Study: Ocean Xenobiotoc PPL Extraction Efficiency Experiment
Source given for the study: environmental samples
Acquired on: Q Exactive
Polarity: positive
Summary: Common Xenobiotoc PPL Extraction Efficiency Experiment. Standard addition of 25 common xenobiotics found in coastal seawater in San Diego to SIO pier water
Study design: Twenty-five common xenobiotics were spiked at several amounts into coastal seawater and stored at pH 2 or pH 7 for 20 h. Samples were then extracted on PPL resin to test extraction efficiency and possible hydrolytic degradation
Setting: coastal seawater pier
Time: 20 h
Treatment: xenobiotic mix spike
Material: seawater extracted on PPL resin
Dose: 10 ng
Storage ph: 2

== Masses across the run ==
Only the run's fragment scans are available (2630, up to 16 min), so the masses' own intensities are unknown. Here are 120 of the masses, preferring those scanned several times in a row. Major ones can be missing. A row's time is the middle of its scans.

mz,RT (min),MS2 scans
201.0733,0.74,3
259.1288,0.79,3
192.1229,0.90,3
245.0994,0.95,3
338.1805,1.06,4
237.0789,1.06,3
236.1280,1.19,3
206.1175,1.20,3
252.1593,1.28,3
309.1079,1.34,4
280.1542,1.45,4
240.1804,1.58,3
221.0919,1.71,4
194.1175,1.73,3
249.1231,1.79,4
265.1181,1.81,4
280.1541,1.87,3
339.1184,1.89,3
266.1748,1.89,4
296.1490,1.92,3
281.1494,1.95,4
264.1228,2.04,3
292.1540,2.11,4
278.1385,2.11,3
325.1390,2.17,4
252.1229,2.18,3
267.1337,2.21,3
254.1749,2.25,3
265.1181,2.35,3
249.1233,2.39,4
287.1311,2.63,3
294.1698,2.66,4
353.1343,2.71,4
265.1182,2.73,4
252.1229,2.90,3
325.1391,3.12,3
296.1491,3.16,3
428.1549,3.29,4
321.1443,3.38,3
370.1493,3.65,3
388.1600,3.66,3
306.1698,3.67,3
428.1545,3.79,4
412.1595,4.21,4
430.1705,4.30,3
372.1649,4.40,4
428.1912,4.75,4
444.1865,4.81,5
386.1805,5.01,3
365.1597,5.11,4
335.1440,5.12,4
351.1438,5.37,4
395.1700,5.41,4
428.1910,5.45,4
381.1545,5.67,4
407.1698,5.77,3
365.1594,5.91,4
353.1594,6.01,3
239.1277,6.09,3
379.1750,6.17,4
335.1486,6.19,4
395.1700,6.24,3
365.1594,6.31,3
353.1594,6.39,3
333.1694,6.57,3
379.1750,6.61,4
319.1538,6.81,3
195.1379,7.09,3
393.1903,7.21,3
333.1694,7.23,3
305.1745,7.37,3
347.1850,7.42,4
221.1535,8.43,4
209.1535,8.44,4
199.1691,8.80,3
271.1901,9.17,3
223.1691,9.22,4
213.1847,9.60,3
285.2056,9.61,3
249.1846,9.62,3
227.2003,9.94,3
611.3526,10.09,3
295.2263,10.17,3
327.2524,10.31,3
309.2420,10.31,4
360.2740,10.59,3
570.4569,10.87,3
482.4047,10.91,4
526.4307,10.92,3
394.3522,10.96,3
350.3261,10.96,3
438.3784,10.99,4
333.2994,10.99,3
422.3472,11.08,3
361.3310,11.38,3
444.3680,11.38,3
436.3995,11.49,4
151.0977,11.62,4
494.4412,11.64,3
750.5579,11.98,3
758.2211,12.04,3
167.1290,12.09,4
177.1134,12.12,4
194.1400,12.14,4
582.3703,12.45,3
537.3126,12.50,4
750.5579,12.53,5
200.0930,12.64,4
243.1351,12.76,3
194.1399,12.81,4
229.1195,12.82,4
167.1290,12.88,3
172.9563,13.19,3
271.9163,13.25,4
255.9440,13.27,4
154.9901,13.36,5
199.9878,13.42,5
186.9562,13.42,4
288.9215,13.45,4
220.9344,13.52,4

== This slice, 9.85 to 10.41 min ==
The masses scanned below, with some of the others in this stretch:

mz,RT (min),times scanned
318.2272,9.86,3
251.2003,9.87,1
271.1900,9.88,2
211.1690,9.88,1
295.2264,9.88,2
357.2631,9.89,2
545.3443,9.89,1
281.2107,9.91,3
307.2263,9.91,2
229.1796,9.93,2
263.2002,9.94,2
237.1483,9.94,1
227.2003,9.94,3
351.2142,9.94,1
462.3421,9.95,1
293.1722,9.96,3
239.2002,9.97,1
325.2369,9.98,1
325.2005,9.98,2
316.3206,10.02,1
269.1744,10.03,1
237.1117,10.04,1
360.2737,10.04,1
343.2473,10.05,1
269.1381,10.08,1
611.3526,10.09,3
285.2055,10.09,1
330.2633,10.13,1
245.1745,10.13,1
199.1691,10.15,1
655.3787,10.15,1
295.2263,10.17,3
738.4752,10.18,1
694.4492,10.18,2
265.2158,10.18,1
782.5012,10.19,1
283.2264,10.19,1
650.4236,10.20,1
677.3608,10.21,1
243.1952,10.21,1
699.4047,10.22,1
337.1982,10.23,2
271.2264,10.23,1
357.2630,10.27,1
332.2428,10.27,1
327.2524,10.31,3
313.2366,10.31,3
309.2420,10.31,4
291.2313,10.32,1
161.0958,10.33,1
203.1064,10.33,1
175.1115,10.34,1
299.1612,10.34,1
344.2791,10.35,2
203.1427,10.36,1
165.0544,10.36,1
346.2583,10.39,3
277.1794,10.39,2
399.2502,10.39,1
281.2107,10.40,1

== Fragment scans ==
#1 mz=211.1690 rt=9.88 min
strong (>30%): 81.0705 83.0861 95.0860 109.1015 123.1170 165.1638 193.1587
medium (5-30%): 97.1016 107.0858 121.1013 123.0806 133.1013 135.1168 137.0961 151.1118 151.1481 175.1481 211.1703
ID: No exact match. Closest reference: 2-(6-hydroxy-6-methyloctyl)-2H-furan-5-one, CCC(C)(O)CCCCCC1C=CC(=O)O1 ([M+H-H2O]+ 209.1536), shifted by +2.0157 (+H2). 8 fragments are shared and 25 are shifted. Ion formula C13H23O2+. Probably two more hydrogens (a reduced form); the site is not known. The formula is firmer than the structure.
Assigned peaks: 81.0705 C6H9+ loss of C7H14O2; 83.0861 C6H11+ loss of C7H12O2; 95.0860 C7H11+ loss of C6H12O2; 97.1016 C7H13+ loss of C6H10O2; 107.0858 C8H11+ loss of C5H12O2; 109.1015 C8H13+ loss of C5H10O2; 121.1013 C9H13+ loss of C4H10O2; 123.0806 C8H11O+ loss of C5H12O; 123.1170 C9H15+ loss of C4H8O2; 133.1013 C10H13+; 135.1168 C10H15+ loss of C3H8O2; 137.0961 C9H13O+ loss of C4H10O; 151.1118 C10H15O+ loss of C3H8O; 151.1481 C11H19+ loss of C2H4O2; 165.1638 C12H21+ loss of CH2O2; 175.1481 C13H19+ loss of 2 H2O; 193.1587 C13H21O+ loss of H2O; 211.1703 precursor

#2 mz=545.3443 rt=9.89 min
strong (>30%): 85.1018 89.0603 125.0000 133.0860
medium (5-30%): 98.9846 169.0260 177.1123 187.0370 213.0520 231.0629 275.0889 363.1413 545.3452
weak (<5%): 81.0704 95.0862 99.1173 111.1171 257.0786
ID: Likely formula C25H53O10P ([M+H]+, ion C25H54O10P+). Class: Organic phosphoric acids and derivatives.
Ranked candidates for C25H53O10P [M+H]+: CCCCCCCCCCCCCOCCOCCOCCOCCOCCOCCOP(=O)(O)O 0.13; CC(C)CCCCCCCCCCOCCOCCOCCOCCOCCOCCOP(=O)(O)O 0.08; other 0.79
Assigned peaks: 81.0704 C6H9+; 85.1018 C6H13+; 89.0603 C4H9O2+; 95.0862 C7H11+; 98.9846 H4O4P+; 99.1173 C7H15+; 111.1171 C8H15+; 125.0000 C2H6O4P+; 133.0860 C6H13O3+; 169.0260 C4H10O5P+; 177.1123 C8H17O4+; 187.0370 C4H12O6P+; 213.0520 C6H14O6P+; 231.0629 C6H16O7P+; 257.0786 C8H18O7P+; 275.0889 C8H20O8P+; 545.3452 precursor

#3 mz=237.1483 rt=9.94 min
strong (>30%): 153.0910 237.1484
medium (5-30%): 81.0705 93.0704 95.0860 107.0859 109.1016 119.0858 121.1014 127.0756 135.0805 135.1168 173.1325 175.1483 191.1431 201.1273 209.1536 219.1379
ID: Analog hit: Terrecyclic Acid | C=C1C(=O)CC2C3CCC(C(=O)O)C12CC3(C)C | [M+H]+ | delta -12.0000 | -C. (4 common, 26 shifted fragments) Formula C14H20O3, [M+H]+. Treat the relationship as a lead only.
Assigned peaks: 81.0705 C6H9+ loss of C8H12O3; 93.0704 C7H9+ loss of C7H12O3; 95.0860 C7H11+ loss of C7H10O3; 107.0859 C8H11+ loss of C6H10O3; 109.1016 C8H13+ loss of C6H8O3; 119.0858 C9H11+ loss of C5H10O3; 121.1014 C9H13+ loss of C5H8O3; 135.0805 C9H11O+ loss of C5H10O2; 135.1168 C10H15+ loss of C4H6O3; 153.0910 C9H13O2+ loss of C5H8O; 173.1325 C13H17+ loss of CH2O2 + H2O; 175.1483 C13H19+ loss of CH2O3; 191.1431 C13H19O+ loss of CH2O2; 201.1273 C14H17O+ loss of 2 H2O; 209.1536 C13H21O2+ loss of CO; 219.1379 C14H19O2+ loss of H2O; 237.1484 precursor

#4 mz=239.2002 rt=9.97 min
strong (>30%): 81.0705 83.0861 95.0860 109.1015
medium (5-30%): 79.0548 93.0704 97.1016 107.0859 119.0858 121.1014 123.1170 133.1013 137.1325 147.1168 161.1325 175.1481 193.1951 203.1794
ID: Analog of FA 20:3; mass difference -68.0626, -C5H8. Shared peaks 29, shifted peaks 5. So [M+H]+ of C15H26O2. The formula is firmer than the structure.
Assigned peaks: 79.0548 C6H7+ loss of C9H20O2; 81.0705 C6H9+ loss of C9H18O2; 83.0861 C6H11+ loss of C9H16O2; 93.0704 C7H9+ loss of C8H18O2; 95.0860 C7H11+ loss of C8H16O2; 97.1016 C7H13+ loss of C8H14O2; 107.0859 C8H11+ loss of C7H16O2; 109.1015 C8H13+ loss of C7H14O2; 119.0858 C9H11+; 121.1014 C9H13+ loss of C6H14O2; 123.1170 C9H15+ loss of C6H12O2; 137.1325 C10H17+ loss of C5H10O2; 161.1325 C12H17+

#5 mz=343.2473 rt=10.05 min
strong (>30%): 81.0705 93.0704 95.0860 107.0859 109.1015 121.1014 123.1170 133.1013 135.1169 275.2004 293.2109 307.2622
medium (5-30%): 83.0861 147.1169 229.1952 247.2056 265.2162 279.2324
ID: Likely formula C19H34O5 ([M+H]+, ion C19H35O5+).
Assigned peaks: 81.0705 C6H9+; 83.0861 C6H11+; 93.0704 C7H9+; 95.0860 C7H11+; 107.0859 C8H11+; 109.1015 C8H13+; 121.1014 C9H13+; 123.1170 C9H15+; 133.1013 C10H13+; 135.1169 C10H15+; 147.1169 C11H15+; 229.1952 C17H25+; 247.2056 C17H27O+; 265.2162 C17H29O2+ loss of C2H6O3; 275.2004 C18H27O2+; 279.2324 C18H31O2+ loss of CH2O2 + H2O

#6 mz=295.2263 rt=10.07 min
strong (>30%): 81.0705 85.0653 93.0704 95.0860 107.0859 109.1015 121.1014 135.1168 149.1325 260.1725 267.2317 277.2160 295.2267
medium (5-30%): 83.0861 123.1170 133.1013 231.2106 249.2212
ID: Composition C18H31O3+; not identified further.
Assigned peaks: 81.0705 C6H9+; 83.0861 C6H11+; 85.0653 C5H9O+; 93.0704 C7H9+; 95.0860 C7H11+; 107.0859 C8H11+ loss of C10H20O3; 109.1015 C8H13+ loss of C10H18O3; 121.1014 C9H13+ loss of C9H18O3; 123.1170 C9H15+ loss of C9H16O3; 133.1013 C10H13+ loss of C8H18O3; 135.1168 C10H15+ loss of C8H16O3; 149.1325 C11H17+ loss of C7H14O3; 231.2106 C17H27+ loss of CH2O2 + H2O; 249.2212 C17H29O+ loss of CH2O2; 267.2317 C17H31O2+ loss of CO; 277.2160 C18H29O2+ loss of H2O; 295.2267 precursor

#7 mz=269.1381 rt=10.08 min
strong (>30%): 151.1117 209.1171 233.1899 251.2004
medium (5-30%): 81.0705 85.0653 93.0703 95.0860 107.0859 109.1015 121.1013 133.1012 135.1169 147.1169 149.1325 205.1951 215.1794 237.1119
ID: Likely formula C14H20O5 ([M+H]+, ion C14H21O5+).
Assigned peaks: 81.0705 C6H9+ loss of C8H12O5; 85.0653 C5H9O+ loss of C9H12O4; 93.0703 C7H9+ loss of C7H12O5; 95.0860 C7H11+ loss of C7H10O5; 107.0859 C8H11+ loss of C6H10O5; 109.1015 C8H13+ loss of C6H8O5; 121.1013 C9H13+ loss of C5H8O5; 133.1012 C10H13+ loss of C4H8O5; 135.1169 C10H15+ loss of C4H6O5; 147.1169 C11H15+ loss of C3H6O5; 149.1325 C11H17+ loss of C3H4O5; 151.1117 C10H15O+ loss of C4H6O4; 209.1171 C12H17O3+ loss of C2H4O2; 237.1119 C13H17O4+ loss of CH4O

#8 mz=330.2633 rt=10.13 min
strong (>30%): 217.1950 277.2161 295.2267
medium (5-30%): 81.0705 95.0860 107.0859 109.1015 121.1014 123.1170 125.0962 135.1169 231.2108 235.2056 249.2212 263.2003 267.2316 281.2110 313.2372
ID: Likely formula C18H32O4 ([M+NH4]+, ion C18H36NO4+).
Assigned peaks: 81.0705 C6H9+; 95.0860 C7H11+; 107.0859 C8H11+; 109.1015 C8H13+; 121.1014 C9H13+; 123.1170 C9H15+; 125.0962 C8H13O+; 135.1169 C10H15+; 217.1950 C16H25+; 231.2108 C17H27+; 235.2056 C16H27O+; 249.2212 C17H29O+; 263.2003 C17H27O2+; 267.2316 C17H31O2+ loss of CH5NO2; 277.2161 C18H29O2+ loss of 2 H2O + NH3; 281.2110 C17H29O3+; 295.2267 C18H31O3+ loss of H2O + NH3

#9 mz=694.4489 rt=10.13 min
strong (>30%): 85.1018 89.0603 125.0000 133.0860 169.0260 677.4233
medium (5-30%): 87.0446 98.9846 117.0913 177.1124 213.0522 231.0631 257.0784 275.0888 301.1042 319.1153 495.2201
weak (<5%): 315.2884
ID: Likely formula C31H65O13P ([M+NH4]+, ion C31H69NO13P+). Class: Organic phosphoric acids and derivatives.
Assigned peaks: 85.1018 C6H13+; 87.0446 C4H7O2+; 89.0603 C4H9O2+; 98.9846 H4O4P+; 117.0913 C6H13O2+; 125.0000 C2H6O4P+; 133.0860 C6H13O3+; 169.0260 C4H10O5P+; 177.1124 C8H17O4+; 213.0522 C6H14O6P+; 231.0631 C6H16O7P+; 257.0784 C8H18O7P+; 319.1153 C10H24O9P+; 495.2201 C18H40O13P+ loss of C13H29N

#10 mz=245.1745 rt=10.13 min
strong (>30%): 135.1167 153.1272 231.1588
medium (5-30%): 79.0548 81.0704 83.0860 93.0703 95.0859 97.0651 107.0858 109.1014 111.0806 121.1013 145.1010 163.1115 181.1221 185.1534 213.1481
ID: Likely formula C13H24O4 ([M+H]+, ion C13H25O4+). Class: Fatty Acyls.
Ranked candidates for C13H24O4 [M+H]+: Dimethyl undecanedioate, COC(=O)CCCCCCCCCC(=O)OC 0.14; 12-methoxy-12-oxododecanoic acid, COC(=O)CCCCCCCCCCC(=O)O 0.04; other 0.82
Assigned peaks: 79.0548 C6H7+; 81.0704 C6H9+ loss of C7H16O4; 83.0860 C6H11+ loss of C7H14O4; 93.0703 C7H9+; 95.0859 C7H11+ loss of C6H14O4; 97.0651 C6H9O+ loss of C7H16O3; 107.0858 C8H11+; 109.1014 C8H13+ loss of C5H12O4; 111.0806 C7H11O+ loss of C6H14O3; 121.1013 C9H13+; 135.1167 C10H15+; 145.1010 C11H13+; 153.1272 C10H17O+ loss of C3H8O3; 163.1115 C11H15O+; 181.1221 C11H17O2+; 185.1534 C11H21O2+ loss of C2H4O2; 231.1588 C12H23O4+ loss of CH2

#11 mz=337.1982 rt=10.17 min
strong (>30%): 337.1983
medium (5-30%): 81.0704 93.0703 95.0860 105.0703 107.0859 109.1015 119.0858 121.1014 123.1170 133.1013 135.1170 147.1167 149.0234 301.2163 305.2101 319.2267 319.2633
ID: Ion formula probably C17H30NaO5+. Another ion of the same compound would help confirm this.
Assigned peaks: 81.0704 C6H9+; 93.0703 C7H9+; 95.0860 C7H11+; 105.0703 C8H9+; 107.0859 C8H11+; 109.1015 C8H13+; 119.0858 C9H11+; 121.1014 C9H13+; 123.1170 C9H15+; 133.1013 C10H13+; 135.1170 C10H15+; 147.1167 C11H15+; 337.1983 precursor

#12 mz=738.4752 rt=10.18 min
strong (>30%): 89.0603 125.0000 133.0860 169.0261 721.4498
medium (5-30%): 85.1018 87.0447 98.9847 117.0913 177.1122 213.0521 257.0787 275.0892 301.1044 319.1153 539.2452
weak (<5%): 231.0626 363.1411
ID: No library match. Formula: undetermined. Precursor loses NH3 to 721.4498. By mass alone: 133.0860 C6H13O3+, 117.0913 C6H13O2+, 89.0603 C4H9O2+, 87.0447 C4H7O2+, 85.1018 C6H13+. Often a marker: 133.0860 (polyethylene glycol unit), 89.0603 (polyethylene glycol unit); isomers are possible.

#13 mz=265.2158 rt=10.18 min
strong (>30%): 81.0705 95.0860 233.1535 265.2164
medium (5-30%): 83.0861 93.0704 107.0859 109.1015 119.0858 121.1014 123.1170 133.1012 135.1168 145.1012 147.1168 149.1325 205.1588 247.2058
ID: Composition C17H29O2+; not identified further.
Assigned peaks: 81.0705 C6H9+ loss of C11H20O2; 83.0861 C6H11+ loss of C11H18O2; 93.0704 C7H9+ loss of C10H20O2; 95.0860 C7H11+ loss of C10H18O2; 107.0859 C8H11+ loss of C9H18O2; 109.1015 C8H13+ loss of C9H16O2; 119.0858 C9H11+ loss of C8H18O2; 121.1014 C9H13+ loss of C8H16O2; 123.1170 C9H15+ loss of C8H14O2; 133.1012 C10H13+ loss of C7H16O2; 135.1168 C10H15+ loss of C7H14O2; 145.1012 C11H13+; 147.1168 C11H15+ loss of C6H14O2; 149.1325 C11H17+ loss of C6H12O2; 205.1588 C14H21O+ loss of C3H8O; 247.2058 C17H27O+ loss of H2O; 265.2164 precursor

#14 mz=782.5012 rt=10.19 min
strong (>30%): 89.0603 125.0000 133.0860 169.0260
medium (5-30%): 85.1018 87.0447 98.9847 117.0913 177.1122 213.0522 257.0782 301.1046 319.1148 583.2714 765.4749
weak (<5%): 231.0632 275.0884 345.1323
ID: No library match. Formula: undetermined. By mass alone: 133.0860 C6H13O3+, 117.0913 C6H13O2+, 89.0603 C4H9O2+, 87.0447 C4H7O2+, 85.1018 C6H13+. Often a marker: 133.0860 (polyethylene glycol unit), 89.0603 (polyethylene glycol unit); isomers are possible.

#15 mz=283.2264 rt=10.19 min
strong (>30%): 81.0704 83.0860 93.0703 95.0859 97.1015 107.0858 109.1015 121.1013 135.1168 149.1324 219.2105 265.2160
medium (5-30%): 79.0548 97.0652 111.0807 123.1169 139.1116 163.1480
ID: Composition C17H31O3+; not identified further.
Assigned peaks: 79.0548 C6H7+; 81.0704 C6H9+; 83.0860 C6H11+; 93.0703 C7H9+ loss of C10H22O3; 95.0859 C7H11+ loss of C10H20O3; 97.0652 C6H9O+ loss of C11H22O2; 97.1015 C7H13+ loss of C10H18O3; 107.0858 C8H11+ loss of C9H20O3; 109.1015 C8H13+ loss of C9H18O3; 111.0807 C7H11O+ loss of C10H20O2; 121.1013 C9H13+ loss of C8H18O3; 123.1169 C9H15+ loss of C8H16O3; 135.1168 C10H15+ loss of C7H16O3; 139.1116 C9H15O+ loss of C8H16O2; 149.1324 C11H17+ loss of C6H14O3; 163.1480 C12H19+ loss of C5H12O3; 219.2105 C16H27+ loss of CH2O2 + H2O; 265.2160 C17H29O2+ loss of H2O

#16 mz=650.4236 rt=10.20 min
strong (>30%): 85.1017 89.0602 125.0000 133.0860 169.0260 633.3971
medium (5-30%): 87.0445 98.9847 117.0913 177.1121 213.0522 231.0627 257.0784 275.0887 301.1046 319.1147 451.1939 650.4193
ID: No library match. Formula: undetermined. By mass alone: 133.0860 C6H13O3+, 117.0913 C6H13O2+, 89.0602 C4H9O2+, 87.0445 C4H7O2+, 85.1017 C6H13+. Often a marker: 133.0860 (polyethylene glycol unit), 89.0602 (polyethylene glycol unit); isomers are possible.

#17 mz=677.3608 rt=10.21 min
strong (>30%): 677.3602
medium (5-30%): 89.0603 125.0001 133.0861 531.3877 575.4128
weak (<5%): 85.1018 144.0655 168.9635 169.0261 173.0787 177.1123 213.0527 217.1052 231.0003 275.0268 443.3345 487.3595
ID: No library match. Formula: undetermined. By mass alone: 144.0655 C6H10NO3+, 133.0861 C6H13O3+, 89.0603 C4H9O2+, 85.1018 C6H13+. Often a marker: 133.0861 (polyethylene glycol unit), 89.0603 (polyethylene glycol unit); isomers are possible.

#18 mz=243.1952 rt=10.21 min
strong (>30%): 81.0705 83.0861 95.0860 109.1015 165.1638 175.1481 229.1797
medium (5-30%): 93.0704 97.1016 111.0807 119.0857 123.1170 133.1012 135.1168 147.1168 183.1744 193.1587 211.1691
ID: Likely formula C14H26O3 ([M+H]+, ion C14H27O3+).
Ranked candidates for C14H26O3 [M+H]+: methyl 11-oxotridecanoate, CCC(=O)CCCCCCCCCC(=O)OC 0.14; other 0.86
Assigned peaks: 81.0705 C6H9+ loss of C8H18O3; 83.0861 C6H11+ loss of C8H16O3; 93.0704 C7H9+; 95.0860 C7H11+ loss of C7H16O3; 97.1016 C7H13+ loss of C7H14O3; 109.1015 C8H13+ loss of C6H14O3; 111.0807 C7H11O+ loss of C7H16O2; 119.0857 C9H11+; 123.1170 C9H15+ loss of C5H12O3; 133.1012 C10H13+; 147.1168 C11H15+; 165.1638 C12H21+ loss of C2H6O3; 175.1481 C13H19+; 183.1744 C12H23O+ loss of C2H4O2; 193.1587 C13H21O+; 211.1691 C13H23O2+ loss of CH4O; 229.1797 C13H25O3+ loss of CH2

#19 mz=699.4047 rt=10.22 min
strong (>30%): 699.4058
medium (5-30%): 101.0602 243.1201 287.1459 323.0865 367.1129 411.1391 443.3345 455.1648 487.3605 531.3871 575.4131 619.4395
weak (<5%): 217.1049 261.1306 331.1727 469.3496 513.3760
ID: Appears at about the same time as scan 9, and together they fit one molecule, C31H65O13P, as [M+NH4]+ there and [M+Na]+ here. So this ion is probably C31H65NaO13P+.
Assigned peaks: 101.0602 C5H9O2+; 217.1049 C8H18NaO5+; 243.1201 C10H20NaO5+; 261.1306 C10H22NaO6+; 331.1727 C14H28NaO7+; 411.1391 C14H29NaO10P+; 443.3345 C23H48NaO6+; 487.3605 C25H52NaO7+; 531.3871 C27H56NaO8+ loss of C4H9O5P; 575.4131 C29H60NaO9+ loss of C2H5O4P; 619.4395 C31H64NaO10+ loss of HPO3; 699.4058 precursor

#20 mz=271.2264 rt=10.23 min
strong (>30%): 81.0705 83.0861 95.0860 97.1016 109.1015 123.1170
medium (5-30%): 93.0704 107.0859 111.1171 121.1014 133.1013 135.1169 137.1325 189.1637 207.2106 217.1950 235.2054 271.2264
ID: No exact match. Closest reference: Nephrosteranic acid, CCCCCCCCCCCC1OC(=O)C(C)C1C(=O)O ([M+H]+ 299.2217), shifted by -27.9949 (-CO). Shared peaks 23, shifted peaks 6. That gives C16H30O3 ([M+H]+). Treat the relationship as a lead only.
Assigned peaks: 81.0705 C6H9+ loss of C10H22O3; 83.0861 C6H11+ loss of C10H20O3; 93.0704 C7H9+; 95.0860 C7H11+ loss of C9H20O3; 97.1016 C7H13+ loss of C9H18O3; 107.0859 C8H11+; 109.1015 C8H13+ loss of C8H18O3; 121.1014 C9H13+; 123.1170 C9H15+ loss of C7H16O3; 133.1013 C10H13+; 135.1169 C10H15+; 137.1325 C10H17+ loss of C6H14O3; 189.1637 C14H21+; 207.2106 C15H27+ loss of CH2O2 + H2O; 217.1950 C16H25+ loss of 3 H2O; 235.2054 C16H27O+ loss of 2 H2O; 271.2264 precursor

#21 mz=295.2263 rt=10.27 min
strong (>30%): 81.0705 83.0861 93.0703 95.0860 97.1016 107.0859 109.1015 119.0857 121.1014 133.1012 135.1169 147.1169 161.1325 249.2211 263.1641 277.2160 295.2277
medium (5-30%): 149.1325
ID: Comes out with scan 8, and together they fit one molecule, C18H32O4, as [M+NH4]+ there and [M+H-H2O]+ here. So this ion is probably C18H31O3+.
Assigned peaks: 81.0705 C6H9+; 83.0861 C6H11+; 93.0703 C7H9+; 95.0860 C7H11+; 97.1016 C7H13+ loss of C11H18O3; 107.0859 C8H11+ loss of C10H20O3; 109.1015 C8H13+ loss of C10H18O3; 119.0857 C9H11+ loss of C9H20O3; 121.1014 C9H13+ loss of C9H18O3; 133.1012 C10H13+ loss of C8H18O3; 135.1169 C10H15+ loss of C8H16O3; 147.1169 C11H15+ loss of C7H16O3; 149.1325 C11H17+ loss of C7H14O3; 161.1325 C12H17+ loss of C6H14O3; 249.2211 C17H29O+ loss of CH2O2; 277.2160 C18H29O2+ loss of H2O; 295.2277 precursor

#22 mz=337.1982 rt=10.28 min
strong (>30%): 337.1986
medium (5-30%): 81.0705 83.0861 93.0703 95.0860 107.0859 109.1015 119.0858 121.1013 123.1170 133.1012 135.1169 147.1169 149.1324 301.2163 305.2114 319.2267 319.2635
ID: Likely formula C17H30O5 ([M+Na]+, ion C17H30NaO5+). Another ion of the same compound would help confirm this.
Assigned peaks: 81.0705 C6H9+; 83.0861 C6H11+; 93.0703 C7H9+; 95.0860 C7H11+; 107.0859 C8H11+; 109.1015 C8H13+; 119.0858 C9H11+; 121.1013 C9H13+; 123.1170 C9H15+; 133.1012 C10H13+; 135.1169 C10H15+; 147.1169 C11H15+; 149.1324 C11H17+ loss of C6H13NaO5; 337.1986 precursor

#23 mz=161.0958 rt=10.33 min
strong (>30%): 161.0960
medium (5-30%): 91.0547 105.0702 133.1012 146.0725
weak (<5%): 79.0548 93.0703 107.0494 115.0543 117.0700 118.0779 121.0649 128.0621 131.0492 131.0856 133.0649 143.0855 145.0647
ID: Composition C11H13O+; not identified further.
Ranked candidates: 2,8-dimethyl-3,4-dihydro-2H-chromen-4-ol, Cc1cccc2c1OC(C)CC2O as [M+H-H2O]+ 0.04; 2,6-dimethyl-2H-chromene, Cc1ccc2c(c1)C=CC(C)O2 as [M+H]+ 0.03; 2,7-dimethyl-2H-chromene, Cc1ccc2c(c1)OC(C)C=C2 as [M+H]+ 0.03; Cc1ccc2c(c1)C(O)C(C)CO2 as [M+H-H2O]+ (in silico) 0.03; other 0.87
Assigned peaks: 79.0548 C6H7+ loss of C5H6O; 91.0547 C7H7+ loss of C4H6O; 93.0703 C7H9+ loss of C4H4O; 105.0702 C8H9+ loss of C3H4O; 115.0543 C9H7+ loss of C2H6O; 117.0700 C9H9+ loss of C2H4O; 121.0649 C8H9O+ loss of C3H4; 131.0492 C9H7O+ loss of C2H6; 131.0856 C10H11+ loss of CH2O; 133.0649 C9H9O+ loss of C2H4; 133.1012 C10H13+ loss of CO; 143.0855 C11H11+ loss of H2O; 145.0647 C10H9O+ loss of CH4; 146.0725 C10H10O+•; 161.0960 precursor

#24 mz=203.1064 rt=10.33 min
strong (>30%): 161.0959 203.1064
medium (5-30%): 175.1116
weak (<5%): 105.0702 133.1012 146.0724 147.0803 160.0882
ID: Composition C13H15O2+; not identified further.
Assigned peaks: 105.0702 C8H9+ loss of C5H6O2; 133.1012 C10H13+ loss of C3H2O2; 161.0959 C11H13O+ loss of C2H2O; 175.1116 C12H15O+ loss of CO; 203.1064 precursor

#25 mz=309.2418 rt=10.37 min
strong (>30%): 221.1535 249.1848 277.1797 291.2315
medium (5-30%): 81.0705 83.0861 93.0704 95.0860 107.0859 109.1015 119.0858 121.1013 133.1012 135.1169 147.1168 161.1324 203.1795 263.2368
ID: Composition C19H33O3+; not identified further.
Assigned peaks: 81.0705 C6H9+; 83.0861 C6H11+; 93.0704 C7H9+; 95.0860 C7H11+; 107.0859 C8H11+; 109.1015 C8H13+; 119.0858 C9H11+ loss of C10H22O3; 121.1013 C9H13+ loss of C10H20O3; 133.1012 C10H13+ loss of C9H20O3; 135.1169 C10H15+ loss of C9H18O3; 147.1168 C11H15+ loss of C8H18O3; 161.1324 C12H17+ loss of C7H16O3; 203.1795 C15H23+ loss of C4H10O3; 221.1535 C14H21O2+ loss of C5H12O; 249.1848 C16H25O2+ loss of C3H8O; 263.2368 C18H31O+ loss of CH2O2

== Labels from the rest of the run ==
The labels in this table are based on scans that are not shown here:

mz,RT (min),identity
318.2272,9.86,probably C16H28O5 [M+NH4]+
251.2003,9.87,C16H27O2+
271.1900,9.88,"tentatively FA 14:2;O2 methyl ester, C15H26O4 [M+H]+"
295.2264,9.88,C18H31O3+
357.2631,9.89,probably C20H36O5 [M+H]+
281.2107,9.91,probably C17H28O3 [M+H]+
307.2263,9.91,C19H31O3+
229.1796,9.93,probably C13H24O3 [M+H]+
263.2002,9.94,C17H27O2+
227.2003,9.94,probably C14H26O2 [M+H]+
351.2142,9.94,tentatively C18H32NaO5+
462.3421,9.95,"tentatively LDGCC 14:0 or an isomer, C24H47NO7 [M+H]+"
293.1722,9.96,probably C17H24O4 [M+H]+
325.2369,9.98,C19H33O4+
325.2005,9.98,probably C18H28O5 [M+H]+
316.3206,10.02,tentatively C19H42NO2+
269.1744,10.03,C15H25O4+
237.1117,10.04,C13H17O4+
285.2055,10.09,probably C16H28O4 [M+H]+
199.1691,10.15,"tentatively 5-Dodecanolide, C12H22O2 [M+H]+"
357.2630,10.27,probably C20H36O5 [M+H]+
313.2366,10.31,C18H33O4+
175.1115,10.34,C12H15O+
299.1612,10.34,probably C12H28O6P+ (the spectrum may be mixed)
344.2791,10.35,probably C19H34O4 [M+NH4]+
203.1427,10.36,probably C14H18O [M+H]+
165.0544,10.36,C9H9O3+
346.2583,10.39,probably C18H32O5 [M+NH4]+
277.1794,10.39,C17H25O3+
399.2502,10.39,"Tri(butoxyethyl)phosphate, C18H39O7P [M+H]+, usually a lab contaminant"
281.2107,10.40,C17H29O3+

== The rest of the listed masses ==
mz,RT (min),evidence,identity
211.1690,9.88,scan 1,C13H23O2+
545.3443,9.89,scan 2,probably C25H53O10P [M+H]+
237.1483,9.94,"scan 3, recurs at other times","probably C14H20O3 [M+H]+ (perhaps background, or a peak's tail)"
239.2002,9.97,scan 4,probably C15H26O2 [M+H]+
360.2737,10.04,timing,probably [M+NH4]+ of the molecule that gives 343.2473 (C19H34O5)
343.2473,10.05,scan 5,probably C19H34O5 [M+H]+
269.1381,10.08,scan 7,probably C14H20O5 [M+H]+
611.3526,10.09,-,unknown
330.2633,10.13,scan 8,probably C18H32O4 [M+NH4]+
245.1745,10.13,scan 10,probably C13H24O4 [M+H]+
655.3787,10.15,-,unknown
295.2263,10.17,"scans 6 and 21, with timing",probably [M+H-H2O]+ of the molecule that gives 330.2633 (C18H32O4)
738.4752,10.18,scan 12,unknown
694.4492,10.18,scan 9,probably C31H65O13P [M+NH4]+
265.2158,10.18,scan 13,C17H29O2+
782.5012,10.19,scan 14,unknown
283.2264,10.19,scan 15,C17H31O3+
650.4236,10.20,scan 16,unknown
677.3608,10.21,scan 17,unknown
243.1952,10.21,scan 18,probably C14H26O3 [M+H]+
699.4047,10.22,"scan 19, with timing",probably [M+Na]+ of the molecule that gives 694.4492 (C31H65O13P)
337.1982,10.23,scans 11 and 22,probably C17H30O5 [M+Na]+
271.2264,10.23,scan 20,probably C16H30O3 [M+H]+
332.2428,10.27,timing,probably [M+NH4]+ of the molecule that gives 337.1982 (C17H30O5)
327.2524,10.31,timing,probably [M+H]+ of the molecule that gives 344.2791 (C19H34O4)
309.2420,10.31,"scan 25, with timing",probably [M+H-H2O]+ of the molecule that gives 344.2791 (C19H34O4)
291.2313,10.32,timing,probably [M+H-2H2O]+ of the molecule that gives 344.2791 (C19H34O4)
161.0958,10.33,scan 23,C11H13O+
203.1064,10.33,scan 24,C13H15O2+

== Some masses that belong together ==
- At 10.05 min, 2 masses probably come from one molecule, C19H34O5: 343.2473 [M+H]+ and 360.2737 [M+NH4]+.
- At 10.13 min, 2 masses probably come from one molecule, C18H32O4: 330.2633 [M+NH4]+ and 295.2263 [M+H-H2O]+.
- At 10.18 min, 2 masses probably come from one molecule, C31H65O13P: 694.4492 [M+NH4]+ and 699.4047 [M+Na]+.
- At 10.23 min, 2 masses probably come from one molecule, C17H30O5: 337.1982 [M+Na]+ and 332.2428 [M+NH4]+.
- At 10.35 min, 4 masses probably come from one molecule, C19H34O4: 344.2791 [M+NH4]+, 327.2524 [M+H]+, 309.2420 [M+H-H2O]+ and 291.2313 [M+H-2H2O]+.